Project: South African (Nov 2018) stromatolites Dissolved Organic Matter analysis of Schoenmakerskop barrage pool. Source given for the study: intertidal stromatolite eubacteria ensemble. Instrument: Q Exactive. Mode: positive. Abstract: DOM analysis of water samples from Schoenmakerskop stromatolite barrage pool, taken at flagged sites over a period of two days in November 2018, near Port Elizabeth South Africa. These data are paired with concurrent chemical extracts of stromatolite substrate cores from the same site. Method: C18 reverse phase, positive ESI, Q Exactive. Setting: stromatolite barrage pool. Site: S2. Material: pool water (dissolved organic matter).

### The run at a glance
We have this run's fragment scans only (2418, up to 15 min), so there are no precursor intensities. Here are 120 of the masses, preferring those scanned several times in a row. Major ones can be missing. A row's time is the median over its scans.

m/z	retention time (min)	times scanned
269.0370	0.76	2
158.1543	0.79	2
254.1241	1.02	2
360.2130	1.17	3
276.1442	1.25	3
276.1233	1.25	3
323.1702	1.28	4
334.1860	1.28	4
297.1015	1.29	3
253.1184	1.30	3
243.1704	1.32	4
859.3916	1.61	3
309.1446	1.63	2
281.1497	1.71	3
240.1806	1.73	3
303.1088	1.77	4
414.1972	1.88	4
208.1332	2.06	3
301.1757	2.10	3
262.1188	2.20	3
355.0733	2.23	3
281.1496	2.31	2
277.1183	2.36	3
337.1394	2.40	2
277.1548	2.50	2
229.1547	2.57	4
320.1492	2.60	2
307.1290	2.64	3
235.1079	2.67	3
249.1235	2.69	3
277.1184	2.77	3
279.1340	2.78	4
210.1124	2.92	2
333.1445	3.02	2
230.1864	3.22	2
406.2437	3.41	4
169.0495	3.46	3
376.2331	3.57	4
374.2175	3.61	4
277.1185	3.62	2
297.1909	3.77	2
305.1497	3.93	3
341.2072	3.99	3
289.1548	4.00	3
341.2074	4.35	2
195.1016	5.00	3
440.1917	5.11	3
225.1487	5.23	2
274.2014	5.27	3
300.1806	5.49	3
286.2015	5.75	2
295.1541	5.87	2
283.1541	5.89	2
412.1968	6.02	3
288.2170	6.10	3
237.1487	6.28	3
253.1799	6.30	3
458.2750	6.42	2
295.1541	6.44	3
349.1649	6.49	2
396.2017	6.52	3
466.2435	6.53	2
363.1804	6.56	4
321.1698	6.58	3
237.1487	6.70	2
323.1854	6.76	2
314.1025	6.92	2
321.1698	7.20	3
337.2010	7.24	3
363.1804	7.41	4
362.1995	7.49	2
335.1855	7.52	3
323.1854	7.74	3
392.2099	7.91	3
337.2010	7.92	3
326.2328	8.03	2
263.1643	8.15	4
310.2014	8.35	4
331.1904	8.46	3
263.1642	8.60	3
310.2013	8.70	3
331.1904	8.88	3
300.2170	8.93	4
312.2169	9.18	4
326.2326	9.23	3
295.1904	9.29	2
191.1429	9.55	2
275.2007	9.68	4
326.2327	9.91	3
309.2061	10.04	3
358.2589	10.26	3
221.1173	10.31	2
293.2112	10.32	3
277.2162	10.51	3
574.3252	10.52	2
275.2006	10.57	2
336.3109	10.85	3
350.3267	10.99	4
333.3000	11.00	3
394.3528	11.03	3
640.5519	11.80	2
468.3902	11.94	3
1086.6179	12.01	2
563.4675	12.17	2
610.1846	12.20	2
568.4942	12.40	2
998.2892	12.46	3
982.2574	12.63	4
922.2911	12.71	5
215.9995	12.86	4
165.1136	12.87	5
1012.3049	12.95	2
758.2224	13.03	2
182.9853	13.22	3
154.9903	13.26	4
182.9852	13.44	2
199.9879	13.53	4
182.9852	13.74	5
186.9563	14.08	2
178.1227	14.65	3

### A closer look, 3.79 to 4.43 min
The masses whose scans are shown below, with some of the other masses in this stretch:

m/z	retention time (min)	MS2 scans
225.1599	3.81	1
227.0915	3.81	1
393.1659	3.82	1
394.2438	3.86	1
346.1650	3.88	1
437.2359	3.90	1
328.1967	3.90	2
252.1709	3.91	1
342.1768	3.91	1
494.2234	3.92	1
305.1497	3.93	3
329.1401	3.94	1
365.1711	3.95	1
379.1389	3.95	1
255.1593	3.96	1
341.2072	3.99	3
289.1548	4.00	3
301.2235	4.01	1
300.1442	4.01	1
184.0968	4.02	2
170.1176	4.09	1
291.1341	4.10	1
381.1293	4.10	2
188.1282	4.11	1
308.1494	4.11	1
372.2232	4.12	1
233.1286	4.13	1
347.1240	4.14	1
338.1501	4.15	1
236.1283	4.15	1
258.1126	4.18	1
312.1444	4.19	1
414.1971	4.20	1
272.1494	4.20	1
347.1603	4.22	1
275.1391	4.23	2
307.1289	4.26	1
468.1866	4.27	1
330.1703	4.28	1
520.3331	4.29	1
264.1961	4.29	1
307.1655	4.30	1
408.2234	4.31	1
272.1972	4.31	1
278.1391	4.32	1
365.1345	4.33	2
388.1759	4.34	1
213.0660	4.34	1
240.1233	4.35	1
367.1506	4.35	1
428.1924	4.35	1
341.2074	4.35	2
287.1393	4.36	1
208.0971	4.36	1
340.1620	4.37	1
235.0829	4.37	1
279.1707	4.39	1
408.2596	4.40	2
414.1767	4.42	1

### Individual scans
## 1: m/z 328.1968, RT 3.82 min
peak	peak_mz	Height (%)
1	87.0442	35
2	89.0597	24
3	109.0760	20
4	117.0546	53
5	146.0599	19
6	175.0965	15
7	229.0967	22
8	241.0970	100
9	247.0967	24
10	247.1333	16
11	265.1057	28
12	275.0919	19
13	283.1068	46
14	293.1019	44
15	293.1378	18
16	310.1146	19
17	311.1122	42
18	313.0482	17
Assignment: Ion formula C13H30NO8+; adduct and structure open. A better scan would help confirm this.

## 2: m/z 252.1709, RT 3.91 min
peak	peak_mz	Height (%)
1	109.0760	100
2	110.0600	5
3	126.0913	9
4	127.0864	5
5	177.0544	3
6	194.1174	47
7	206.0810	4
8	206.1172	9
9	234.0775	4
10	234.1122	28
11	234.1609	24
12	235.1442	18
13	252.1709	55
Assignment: Best ion formula, uncertain: C13H22N3O2+. This ion alone may not settle the call. Estimated probability 0.58.
Peak formulas, by exact mass:
m/z 109.0760 C6H9N2+
m/z 110.0600 C6H8NO+
m/z 126.0913 C7H12NO+
m/z 127.0864 C6H11N2O+
m/z 194.1174 C11H16NO2+ loss of C2H6N2
m/z 206.1172 C12H16NO2+ loss of CH6N2
m/z 234.1609 C13H20N3O+ loss of H2O
m/z 235.1442 C13H19N2O2+ loss of NH3
m/z 252.1709 C13H22N3O2+ precursor

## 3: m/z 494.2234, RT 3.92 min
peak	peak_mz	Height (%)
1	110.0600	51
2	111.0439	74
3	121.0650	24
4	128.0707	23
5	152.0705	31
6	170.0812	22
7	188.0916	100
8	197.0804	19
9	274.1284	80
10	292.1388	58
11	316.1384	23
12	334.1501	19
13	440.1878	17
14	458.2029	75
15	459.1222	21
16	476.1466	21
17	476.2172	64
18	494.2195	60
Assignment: Ranked ion formulas (unconfirmed): C21H36NO12+ 0.90. Assuming C21H36NO12+: peaks explained: 458.2029 C21H32NO10+, 334.1501 C14H24NO8+, 316.1384 C14H22NO7+, 292.1388 C12H22NO7+, 274.1284 C12H20NO6+, 197.0804 C10H13O4+, 188.0916 C8H14NO4+, 170.0812 C8H12NO3+, 152.0705 C8H10NO2+, 121.0650 C8H9O+, 111.0439 C6H7O2+. Neutral losses: 2 H2O to 458.2029.

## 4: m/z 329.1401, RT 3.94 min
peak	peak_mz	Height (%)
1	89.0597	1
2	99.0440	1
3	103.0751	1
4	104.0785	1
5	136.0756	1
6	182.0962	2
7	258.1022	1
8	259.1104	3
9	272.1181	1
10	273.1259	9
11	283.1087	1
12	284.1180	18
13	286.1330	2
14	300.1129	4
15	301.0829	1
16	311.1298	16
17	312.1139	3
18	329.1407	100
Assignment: C20H17N4O+; most likely C20H16N4O as [M+H]+. No structure assigned. Estimated probability 0.92.
Peak formulas, by exact mass:
m/z 136.0756 C8H10NO+
m/z 182.0962 C13H12N+
m/z 258.1022 C17H12N3+ loss of C3H5NO
m/z 259.1104 C17H13N3+•
m/z 272.1181 C18H14N3+ loss of C2H3NO
m/z 273.1259 C18H15N3+•
m/z 284.1180 C19H14N3+ loss of CH3NO
m/z 286.1330 C19H16N3+ loss of HNCO
m/z 300.1129 C19H14N3O+ loss of CH3N
m/z 311.1298 C20H15N4+ loss of H2O
m/z 312.1139 C20H14N3O+ loss of NH3
m/z 329.1407 C20H17N4O+ precursor
Structure candidates for C20H16N4O [M+H]+, most likely first:
O=C1NCCCc2[nH]c3c(ccc4cnc(-c5cccnc5)cc43)c21, p=0.06
O=C1NCCc2c(-c3[nH]c4cccc5c4c3CN5)[nH]c3cccc1c23 (in silico), p=0.05
Cn1ncc2c1CCc1c-2c2c(c3c1[nH]c1ccccc13)CNC2=O, p=0.04
other, p=0.85

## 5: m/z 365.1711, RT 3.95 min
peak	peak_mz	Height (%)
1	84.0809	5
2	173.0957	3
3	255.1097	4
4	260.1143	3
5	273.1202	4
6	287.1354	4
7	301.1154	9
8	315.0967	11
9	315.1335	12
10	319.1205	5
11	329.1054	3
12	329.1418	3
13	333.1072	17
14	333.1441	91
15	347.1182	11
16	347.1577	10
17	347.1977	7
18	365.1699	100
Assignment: Ion formula C18H25N2O6+; adduct and structure open. Estimated probability 0.91.
Peak formulas, by exact mass:
m/z 84.0809 C5H10N+
m/z 315.1335 C17H19N2O4+
m/z 333.1441 C17H21N2O5+ loss of CH4O
m/z 365.1699 C18H25N2O6+ precursor

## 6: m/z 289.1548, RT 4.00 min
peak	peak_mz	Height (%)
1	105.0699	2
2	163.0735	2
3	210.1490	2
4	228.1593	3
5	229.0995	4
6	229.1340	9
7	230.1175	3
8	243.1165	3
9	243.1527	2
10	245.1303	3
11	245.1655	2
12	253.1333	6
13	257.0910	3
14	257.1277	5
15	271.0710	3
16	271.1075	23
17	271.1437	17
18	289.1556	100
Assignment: Best ion formula, uncertain: C16H21N2O3+.

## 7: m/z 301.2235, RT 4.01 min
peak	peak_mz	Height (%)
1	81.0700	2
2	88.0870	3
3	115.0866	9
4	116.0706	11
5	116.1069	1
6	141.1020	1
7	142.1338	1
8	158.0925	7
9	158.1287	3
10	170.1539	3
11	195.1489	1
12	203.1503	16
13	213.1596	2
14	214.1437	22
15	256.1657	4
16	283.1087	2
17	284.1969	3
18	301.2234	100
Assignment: C14H29N4O3+; most likely C14H28N4O3 as [M+H]+. No structure assigned. Estimated probability 0.98. Class: Carboxylic acids and derivatives.
Peak formulas, by exact mass:
m/z 81.0700 C6H9+
m/z 88.0870 C3H10N3+
m/z 115.0866 C5H11N2O+
m/z 116.0706 C5H10NO2+
m/z 116.1069 C6H14NO+
m/z 141.1020 C7H13N2O+
m/z 142.1338 C7H16N3+
m/z 158.0925 C6H12N3O2+
m/z 158.1287 C7H16N3O+
m/z 170.1539 C10H20NO+
m/z 195.1489 C11H19N2O+
m/z 203.1503 C8H19N4O2+ loss of C6H10O
m/z 213.1596 C11H21N2O2+ loss of C3H8N2O
m/z 214.1437 C11H20NO3+ loss of C3H9N3
m/z 256.1657 C12H22N3O3+ loss of C2H7N
m/z 284.1969 C14H26N3O3+ loss of NH3
m/z 301.2234 C14H29N4O3+ precursor

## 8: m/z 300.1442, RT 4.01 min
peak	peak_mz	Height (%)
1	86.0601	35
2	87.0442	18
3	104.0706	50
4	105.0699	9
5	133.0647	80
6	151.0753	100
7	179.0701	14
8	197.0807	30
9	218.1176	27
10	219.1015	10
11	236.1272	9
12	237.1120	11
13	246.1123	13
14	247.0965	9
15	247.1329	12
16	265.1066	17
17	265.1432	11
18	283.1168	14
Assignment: Ion formula C14H22NO6+; adduct and structure open. Estimated probability 1.00.
Peak formulas, by exact mass:
m/z 86.0601 C4H8NO+
m/z 87.0442 C4H7O2+
m/z 104.0706 C4H10NO2+
m/z 105.0699 C8H9+
m/z 133.0647 C9H9O+
m/z 151.0753 C9H11O2+
m/z 179.0701 C10H11O3+
m/z 197.0807 C10H13O4+
m/z 218.1176 C13H16NO2+
m/z 219.1015 C13H15O3+
m/z 236.1272 C13H18NO3+ loss of CH2O2 + H2O
m/z 237.1120 C13H17O4+ loss of CH5NO2
m/z 246.1123 C14H16NO3+ loss of 3 H2O
m/z 247.0965 C14H15O4+ loss of 2 H2O + NH3
m/z 265.1066 C14H17O5+ loss of H2O + NH3
m/z 283.1168 C14H19O6+ loss of NH3

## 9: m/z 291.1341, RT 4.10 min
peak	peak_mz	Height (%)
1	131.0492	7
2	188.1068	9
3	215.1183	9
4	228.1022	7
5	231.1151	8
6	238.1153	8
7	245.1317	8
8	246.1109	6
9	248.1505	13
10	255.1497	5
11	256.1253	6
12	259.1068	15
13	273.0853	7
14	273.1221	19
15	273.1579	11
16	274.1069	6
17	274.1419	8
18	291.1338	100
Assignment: C15H19N2O4+; most likely C15H18N2O4 as [M+H]+. No structure assigned.

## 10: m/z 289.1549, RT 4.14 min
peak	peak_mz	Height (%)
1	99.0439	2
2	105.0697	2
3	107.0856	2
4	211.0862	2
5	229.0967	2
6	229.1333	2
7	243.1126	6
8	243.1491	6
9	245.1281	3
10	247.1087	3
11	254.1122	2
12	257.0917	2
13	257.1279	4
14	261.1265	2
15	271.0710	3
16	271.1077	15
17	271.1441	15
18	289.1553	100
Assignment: Best ion formula, uncertain: C16H21N2O3+. Estimated probability 0.82.
Peak formulas, by exact mass:
m/z 99.0439 C5H7O2+
m/z 105.0697 C8H9+
m/z 107.0856 C8H11+
m/z 211.0862 C13H11N2O+
m/z 229.0967 C13H13N2O2+ loss of C3H8O
m/z 229.1333 C14H17N2O+ loss of C2H4O2
m/z 243.1126 C14H15N2O2+ loss of C2H6O
m/z 243.1491 C15H19N2O+ loss of CH2O2
m/z 245.1281 C14H17N2O2+ loss of C2H4O
m/z 257.1279 C15H17N2O2+ loss of CH4O
m/z 271.1441 C16H19N2O2+ loss of H2O
m/z 289.1553 C16H21N2O3+ precursor

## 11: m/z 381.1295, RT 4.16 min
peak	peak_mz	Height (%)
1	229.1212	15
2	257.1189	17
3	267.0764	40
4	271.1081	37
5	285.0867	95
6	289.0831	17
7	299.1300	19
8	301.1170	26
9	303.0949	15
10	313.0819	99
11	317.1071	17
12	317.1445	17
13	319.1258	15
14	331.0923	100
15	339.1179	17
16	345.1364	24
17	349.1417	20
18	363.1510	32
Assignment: C17H21N2O8+; most likely C17H20N2O8 as [M+H]+. No structure assigned. Estimated probability 0.85.
Peak formulas, by exact mass:
m/z 267.0764 C15H11N2O3+
m/z 271.1081 C15H15N2O3+
m/z 285.0867 C15H13N2O4+
m/z 303.0949 C12H17NO8+•
m/z 313.0819 C16H13N2O5+
m/z 331.0923 C16H15N2O6+
m/z 339.1179 C15H19N2O7+ loss of C2H2O

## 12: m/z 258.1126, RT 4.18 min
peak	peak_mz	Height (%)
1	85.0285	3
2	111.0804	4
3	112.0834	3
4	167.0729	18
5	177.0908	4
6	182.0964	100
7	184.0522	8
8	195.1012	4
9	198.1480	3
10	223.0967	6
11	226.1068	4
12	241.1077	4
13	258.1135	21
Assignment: C15H16NO3+; most likely C15H15NO3 as [M+H]+. No structure assigned. Estimated probability 0.80.
Peak formulas, by exact mass:
m/z 167.0729 C12H9N+•
m/z 177.0908 C11H13O2+ loss of C4H3NO
m/z 182.0964 C13H12N+ loss of C2H4O3
m/z 258.1135 C15H16NO3+ precursor
Structure candidates for C15H15NO3 [M+H]+, most likely first:
2-(1-phenyl-1-pyridin-2-ylethoxy)acetic acid, CC(OCC(=O)O)(c1ccccc1)c1ccccn1, p=0.13
other, p=0.87

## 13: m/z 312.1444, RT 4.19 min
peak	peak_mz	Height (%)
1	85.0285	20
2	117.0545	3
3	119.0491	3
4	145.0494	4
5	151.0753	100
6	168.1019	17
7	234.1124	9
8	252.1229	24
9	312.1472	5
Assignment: Ion formula C15H22NO6+; adduct and structure open. Estimated probability 1.00.
Peak formulas, by exact mass:
m/z 85.0285 C4H5O2+
m/z 151.0753 C9H11O2+
m/z 168.1019 C9H14NO2+
m/z 234.1124 C13H16NO3+ loss of C2H6O3
m/z 252.1229 C13H18NO4+ loss of C2H4O2
m/z 312.1472 C15H22NO6+ precursor

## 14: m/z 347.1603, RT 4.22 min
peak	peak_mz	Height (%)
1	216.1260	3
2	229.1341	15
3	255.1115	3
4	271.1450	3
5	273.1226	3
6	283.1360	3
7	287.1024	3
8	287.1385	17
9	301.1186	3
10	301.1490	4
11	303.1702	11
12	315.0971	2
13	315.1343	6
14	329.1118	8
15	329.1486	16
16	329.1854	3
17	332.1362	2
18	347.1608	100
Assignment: C18H23N2O5+; most likely C18H22N2O5 as [M+H]+. No structure assigned. Estimated probability 0.82.
Peak formulas, by exact mass:
m/z 216.1260 C13H16N2O+•
m/z 229.1341 C14H17N2O+
m/z 271.1450 C16H19N2O2+ loss of C2H4O3
m/z 273.1226 C15H17N2O3+ loss of C3H6O2
m/z 287.1024 C15H15N2O4+ loss of C3H8O
m/z 287.1385 C16H19N2O3+ loss of C2H4O2
m/z 301.1186 C16H17N2O4+ loss of C2H6O
m/z 303.1702 C17H23N2O3+ loss of CO2
m/z 315.1343 C17H19N2O4+ loss of CH4O
m/z 329.1486 C18H21N2O4+ loss of H2O
m/z 332.1362 C17H20N2O5+•
m/z 347.1608 C18H23N2O5+ precursor

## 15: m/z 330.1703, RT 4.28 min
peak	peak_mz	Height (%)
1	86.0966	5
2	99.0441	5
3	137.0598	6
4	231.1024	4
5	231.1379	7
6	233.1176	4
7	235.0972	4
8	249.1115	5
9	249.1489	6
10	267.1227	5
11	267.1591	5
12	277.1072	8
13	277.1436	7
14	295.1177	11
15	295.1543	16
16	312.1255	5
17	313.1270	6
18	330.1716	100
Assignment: Best ion formula, uncertain: C19H24NO4+. Estimated probability 0.61.
Peak formulas, by exact mass:
m/z 86.0966 C5H12N+
m/z 99.0441 C5H7O2+
m/z 137.0598 C8H9O2+
m/z 231.1024 C14H15O3+ loss of C5H9NO
m/z 231.1379 C15H19O2+ loss of C4H5NO2
m/z 233.1176 C14H17O3+ loss of C5H7NO
m/z 235.0972 C13H15O4+ loss of C6H9N
m/z 249.1115 C14H17O4+ loss of C5H7N
m/z 249.1489 C15H21O3+ loss of C4H3NO
m/z 277.1436 C16H21O4+ loss of C3H3N
m/z 330.1716 C19H24NO4+ precursor

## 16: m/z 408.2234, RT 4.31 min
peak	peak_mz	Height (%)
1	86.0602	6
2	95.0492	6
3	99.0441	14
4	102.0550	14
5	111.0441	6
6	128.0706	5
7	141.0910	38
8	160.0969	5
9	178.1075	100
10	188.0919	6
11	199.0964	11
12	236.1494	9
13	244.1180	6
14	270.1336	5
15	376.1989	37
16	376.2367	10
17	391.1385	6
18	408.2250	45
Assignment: Best ion formula, uncertain: C18H34NO9+. Estimated probability 0.59.
Peak formulas, by exact mass:
m/z 86.0602 C4H8NO+
m/z 95.0492 C6H7O+
m/z 99.0441 C5H7O2+
m/z 102.0550 C4H8NO2+
m/z 111.0441 C6H7O2+
m/z 128.0706 C6H10NO2+
m/z 141.0910 C8H13O2+
m/z 160.0969 C7H14NO3+
m/z 178.1075 C7H16NO4+
m/z 188.0919 C8H14NO4+
m/z 199.0964 C10H15O4+
m/z 236.1494 C10H22NO5+
m/z 244.1180 C11H18NO5+
m/z 408.2250 C18H34NO9+ precursor

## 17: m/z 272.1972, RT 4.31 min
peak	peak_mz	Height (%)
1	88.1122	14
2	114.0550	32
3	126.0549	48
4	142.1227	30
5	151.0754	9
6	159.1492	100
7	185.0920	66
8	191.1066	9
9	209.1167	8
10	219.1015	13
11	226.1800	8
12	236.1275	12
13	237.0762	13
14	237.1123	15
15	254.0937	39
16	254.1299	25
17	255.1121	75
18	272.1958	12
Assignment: C13H26N3O3+; most likely C13H25N3O3 as [M+H]+. No structure assigned. Estimated probability 0.78.
Peak formulas, by exact mass:
m/z 88.1122 C5H14N+
m/z 114.0550 C5H8NO2+
m/z 126.0549 C6H8NO2+
m/z 142.1227 C8H16NO+
m/z 159.1492 C8H19N2O+
m/z 185.0920 C8H13N2O3+ loss of C5H13N
m/z 272.1958 C13H26N3O3+ precursor

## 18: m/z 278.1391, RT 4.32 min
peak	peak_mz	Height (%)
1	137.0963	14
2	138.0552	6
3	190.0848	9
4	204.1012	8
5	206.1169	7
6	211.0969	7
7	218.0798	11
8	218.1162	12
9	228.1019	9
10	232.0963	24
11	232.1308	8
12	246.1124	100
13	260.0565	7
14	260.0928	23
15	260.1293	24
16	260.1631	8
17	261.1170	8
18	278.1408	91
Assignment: Ranked ion formulas (unconfirmed): C15H20NO4+ 0.92. The first would be C15H19NO4 as [M+H]+. Assuming C15H20NO4+: assigned ions: 246.1124 C14H16NO3+, 232.0963 C13H14NO3+, 228.1019 C14H14NO2+, 211.0969 C11H15O4+, 206.1169 C12H16NO2+, 204.1012 C12H14NO2+, 138.0552 C7H8NO2+, 137.0963 C9H13O+. Neutral losses: H2O to 260.1293, CH4O to 246.1124, C2H6O to 232.0963.

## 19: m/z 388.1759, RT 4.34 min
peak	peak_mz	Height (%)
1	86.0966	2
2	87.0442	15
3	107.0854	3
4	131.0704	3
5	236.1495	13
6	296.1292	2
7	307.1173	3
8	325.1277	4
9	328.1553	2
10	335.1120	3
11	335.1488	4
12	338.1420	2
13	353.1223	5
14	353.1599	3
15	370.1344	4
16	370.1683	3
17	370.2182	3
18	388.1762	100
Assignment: Best ion formula, uncertain: C21H26NO6+. Estimated probability 0.60.
Peak formulas, by exact mass:
m/z 86.0966 C5H12N+
m/z 87.0442 C4H7O2+
m/z 107.0854 C8H11+
m/z 131.0704 C6H11O3+
m/z 307.1173 C16H19O6+ loss of C5H7N
m/z 335.1488 C18H23O6+ loss of C3H3N
m/z 388.1762 C21H26NO6+ precursor

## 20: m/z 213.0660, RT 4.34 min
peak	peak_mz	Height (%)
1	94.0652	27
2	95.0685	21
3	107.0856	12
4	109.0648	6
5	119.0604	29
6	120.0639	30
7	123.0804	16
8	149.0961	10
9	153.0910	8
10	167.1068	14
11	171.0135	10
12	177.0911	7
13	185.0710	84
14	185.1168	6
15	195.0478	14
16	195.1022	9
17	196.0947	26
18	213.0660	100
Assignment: C12H9N2O2+; most likely C12H8N2O2 as [M+H]+. No structure assigned.

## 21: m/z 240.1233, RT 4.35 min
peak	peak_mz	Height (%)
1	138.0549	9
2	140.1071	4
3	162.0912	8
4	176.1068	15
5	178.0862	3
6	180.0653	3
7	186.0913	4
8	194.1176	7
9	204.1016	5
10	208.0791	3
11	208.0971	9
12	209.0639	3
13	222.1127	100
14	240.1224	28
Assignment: C12H18NO4+; most likely C12H17NO4 as [M+H]+. No structure assigned. Estimated probability 0.94.
Peak formulas, by exact mass:
m/z 138.0549 C7H8NO2+
m/z 140.1071 C8H14NO+
m/z 162.0912 C10H12NO+ loss of C2H6O3
m/z 176.1068 C11H14NO+ loss of CH2O2 + H2O
m/z 194.1176 C11H16NO2+ loss of CH2O2
m/z 204.1016 C12H14NO2+ loss of 2 H2O
m/z 208.0971 C11H14NO3+ loss of CH4O
m/z 222.1127 C12H16NO3+ loss of H2O
m/z 240.1224 C12H18NO4+ precursor

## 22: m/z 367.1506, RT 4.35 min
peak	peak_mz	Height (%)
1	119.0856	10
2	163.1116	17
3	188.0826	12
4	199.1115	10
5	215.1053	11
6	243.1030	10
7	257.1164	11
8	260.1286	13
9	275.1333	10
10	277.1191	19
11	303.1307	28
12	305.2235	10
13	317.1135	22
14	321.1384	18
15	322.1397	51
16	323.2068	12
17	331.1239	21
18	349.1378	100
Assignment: Fragments with one fitting formula: 163.1116 C11H15O+, 119.0856 C9H11+.

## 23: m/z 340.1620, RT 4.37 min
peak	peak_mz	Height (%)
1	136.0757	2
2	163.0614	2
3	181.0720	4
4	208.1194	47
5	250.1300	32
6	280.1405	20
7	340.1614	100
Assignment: Neutral losses: C2H4O2 to 280.1405, C5H8O4 to 208.1194.

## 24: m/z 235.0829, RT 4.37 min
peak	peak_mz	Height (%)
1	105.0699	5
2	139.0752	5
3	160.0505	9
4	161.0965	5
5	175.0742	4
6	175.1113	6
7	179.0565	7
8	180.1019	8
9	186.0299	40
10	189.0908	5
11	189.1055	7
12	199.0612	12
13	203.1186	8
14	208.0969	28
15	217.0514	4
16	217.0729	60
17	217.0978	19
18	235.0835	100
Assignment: [M+H]+ of C10H10N4O3; a weak lead is CCC(=O)c1cnc2[nH]c(=O)n(C)c(=O)c2n1 or something close to it. Estimated probability 0.50.
Peak formulas, by exact mass:
m/z 105.0699 C8H9+
m/z 139.0752 C8H11O2+ loss of C2N4O
m/z 160.0505 C8H6N3O+ loss of C2H5NO2
m/z 179.0565 C7H7N4O2+ loss of C3H4O
m/z 199.0612 C10H7N4O+ loss of 2 H2O
m/z 217.0729 C10H9N4O2+ loss of H2O
m/z 235.0835 C10H11N4O3+ precursor
Structure candidates for C10H10N4O3 [M+H]+, most likely first:
CCC(=O)c1cnc2[nH]c(=O)n(C)c(=O)c2n1, p=0.26
other, p=0.74

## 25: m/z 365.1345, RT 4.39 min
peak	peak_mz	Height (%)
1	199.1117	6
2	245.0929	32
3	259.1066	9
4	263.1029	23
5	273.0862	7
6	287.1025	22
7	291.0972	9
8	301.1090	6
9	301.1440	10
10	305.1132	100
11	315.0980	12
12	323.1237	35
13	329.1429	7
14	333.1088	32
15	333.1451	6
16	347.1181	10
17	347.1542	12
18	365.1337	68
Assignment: C17H21N2O7+; most likely C17H20N2O7 as [M+H]+. No structure assigned. Estimated probability 0.76.
Peak formulas, by exact mass:
m/z 199.1117 C14H15O+
m/z 245.0929 C13H13N2O3+
m/z 259.1066 C14H15N2O3+
m/z 263.1029 C13H15N2O4+
m/z 273.0862 C14H13N2O4+ loss of C3H8O3
m/z 287.1025 C15H15N2O4+ loss of C2H6O3
m/z 291.0972 C14H15N2O5+ loss of C3H6O2
m/z 305.1132 C15H17N2O5+ loss of C2H4O2
m/z 315.0980 C16H15N2O5+
m/z 323.1237 C15H19N2O6+ loss of C2H2O
m/z 333.1088 C16H17N2O6+ loss of CH4O
m/z 365.1337 C17H21N2O7+ precursor

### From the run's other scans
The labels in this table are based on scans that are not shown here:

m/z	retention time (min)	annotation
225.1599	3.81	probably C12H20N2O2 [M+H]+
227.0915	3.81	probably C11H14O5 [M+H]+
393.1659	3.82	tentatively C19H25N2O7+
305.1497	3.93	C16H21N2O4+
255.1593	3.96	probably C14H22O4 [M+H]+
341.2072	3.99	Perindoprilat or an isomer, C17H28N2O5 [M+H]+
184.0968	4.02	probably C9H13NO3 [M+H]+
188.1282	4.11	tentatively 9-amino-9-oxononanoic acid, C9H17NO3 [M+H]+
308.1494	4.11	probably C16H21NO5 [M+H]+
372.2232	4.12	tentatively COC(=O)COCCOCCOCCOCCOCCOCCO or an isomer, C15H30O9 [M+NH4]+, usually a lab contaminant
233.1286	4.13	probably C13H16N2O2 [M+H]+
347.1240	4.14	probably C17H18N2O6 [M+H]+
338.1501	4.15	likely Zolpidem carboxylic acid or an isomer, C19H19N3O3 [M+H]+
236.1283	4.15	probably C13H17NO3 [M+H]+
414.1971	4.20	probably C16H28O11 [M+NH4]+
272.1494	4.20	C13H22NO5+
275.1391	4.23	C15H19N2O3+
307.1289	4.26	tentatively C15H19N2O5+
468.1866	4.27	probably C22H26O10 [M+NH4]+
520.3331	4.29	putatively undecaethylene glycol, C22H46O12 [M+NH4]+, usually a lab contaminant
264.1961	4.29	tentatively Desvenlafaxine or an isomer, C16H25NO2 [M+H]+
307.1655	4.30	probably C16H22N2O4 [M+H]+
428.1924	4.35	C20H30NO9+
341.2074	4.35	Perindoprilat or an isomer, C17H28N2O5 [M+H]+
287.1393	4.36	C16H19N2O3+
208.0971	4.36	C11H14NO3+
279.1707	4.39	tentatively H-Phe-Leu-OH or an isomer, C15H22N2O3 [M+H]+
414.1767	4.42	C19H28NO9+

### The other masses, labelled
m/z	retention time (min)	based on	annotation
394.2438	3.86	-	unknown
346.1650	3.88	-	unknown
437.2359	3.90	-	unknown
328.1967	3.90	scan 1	probably C13H30NO8+
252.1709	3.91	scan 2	tentatively C13H22N3O2+
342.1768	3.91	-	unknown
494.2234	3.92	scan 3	unknown
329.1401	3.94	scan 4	probably C20H16N4O [M+H]+
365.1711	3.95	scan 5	C18H25N2O6+
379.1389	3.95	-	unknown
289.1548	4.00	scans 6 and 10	tentatively C16H21N2O3+
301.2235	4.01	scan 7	probably C14H28N4O3 [M+H]+
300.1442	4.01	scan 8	C14H22NO6+
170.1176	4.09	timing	probably [M+H-H2O]+ of the molecule that gives 188.1282 (tentatively 9-amino-9-oxononanoic acid)
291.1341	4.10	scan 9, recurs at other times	probably C15H18N2O4 [M+H]+ (perhaps background, or a peak's tail)
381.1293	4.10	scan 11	probably C17H20N2O8 [M+H]+
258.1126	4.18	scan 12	probably C15H15NO3 [M+H]+
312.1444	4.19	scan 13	C15H22NO6+
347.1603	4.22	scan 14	probably C18H22N2O5 [M+H]+
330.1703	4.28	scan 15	tentatively C19H24NO4+
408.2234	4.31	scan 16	tentatively C18H34NO9+
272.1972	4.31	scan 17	probably C13H25N3O3 [M+H]+
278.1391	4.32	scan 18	unknown
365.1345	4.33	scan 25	probably C17H20N2O7 [M+H]+
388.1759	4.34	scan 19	tentatively C21H26NO6+
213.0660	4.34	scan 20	probably C12H8N2O2 [M+H]+
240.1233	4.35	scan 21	probably C12H17NO4 [M+H]+
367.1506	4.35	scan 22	unknown
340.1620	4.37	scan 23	unknown
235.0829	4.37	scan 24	tentatively CCC(=O)c1cnc2[nH]c(=O)n(C)c(=O)c2n1 or an isomer, C10H10N4O3 [M+H]+
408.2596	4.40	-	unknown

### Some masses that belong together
- At 4.11 min, 2 masses probably come from one molecule, tentatively 9-amino-9-oxononanoic acid (C9H17NO3): 188.1282 [M+H]+ and 170.1176 [M+H-H2O]+.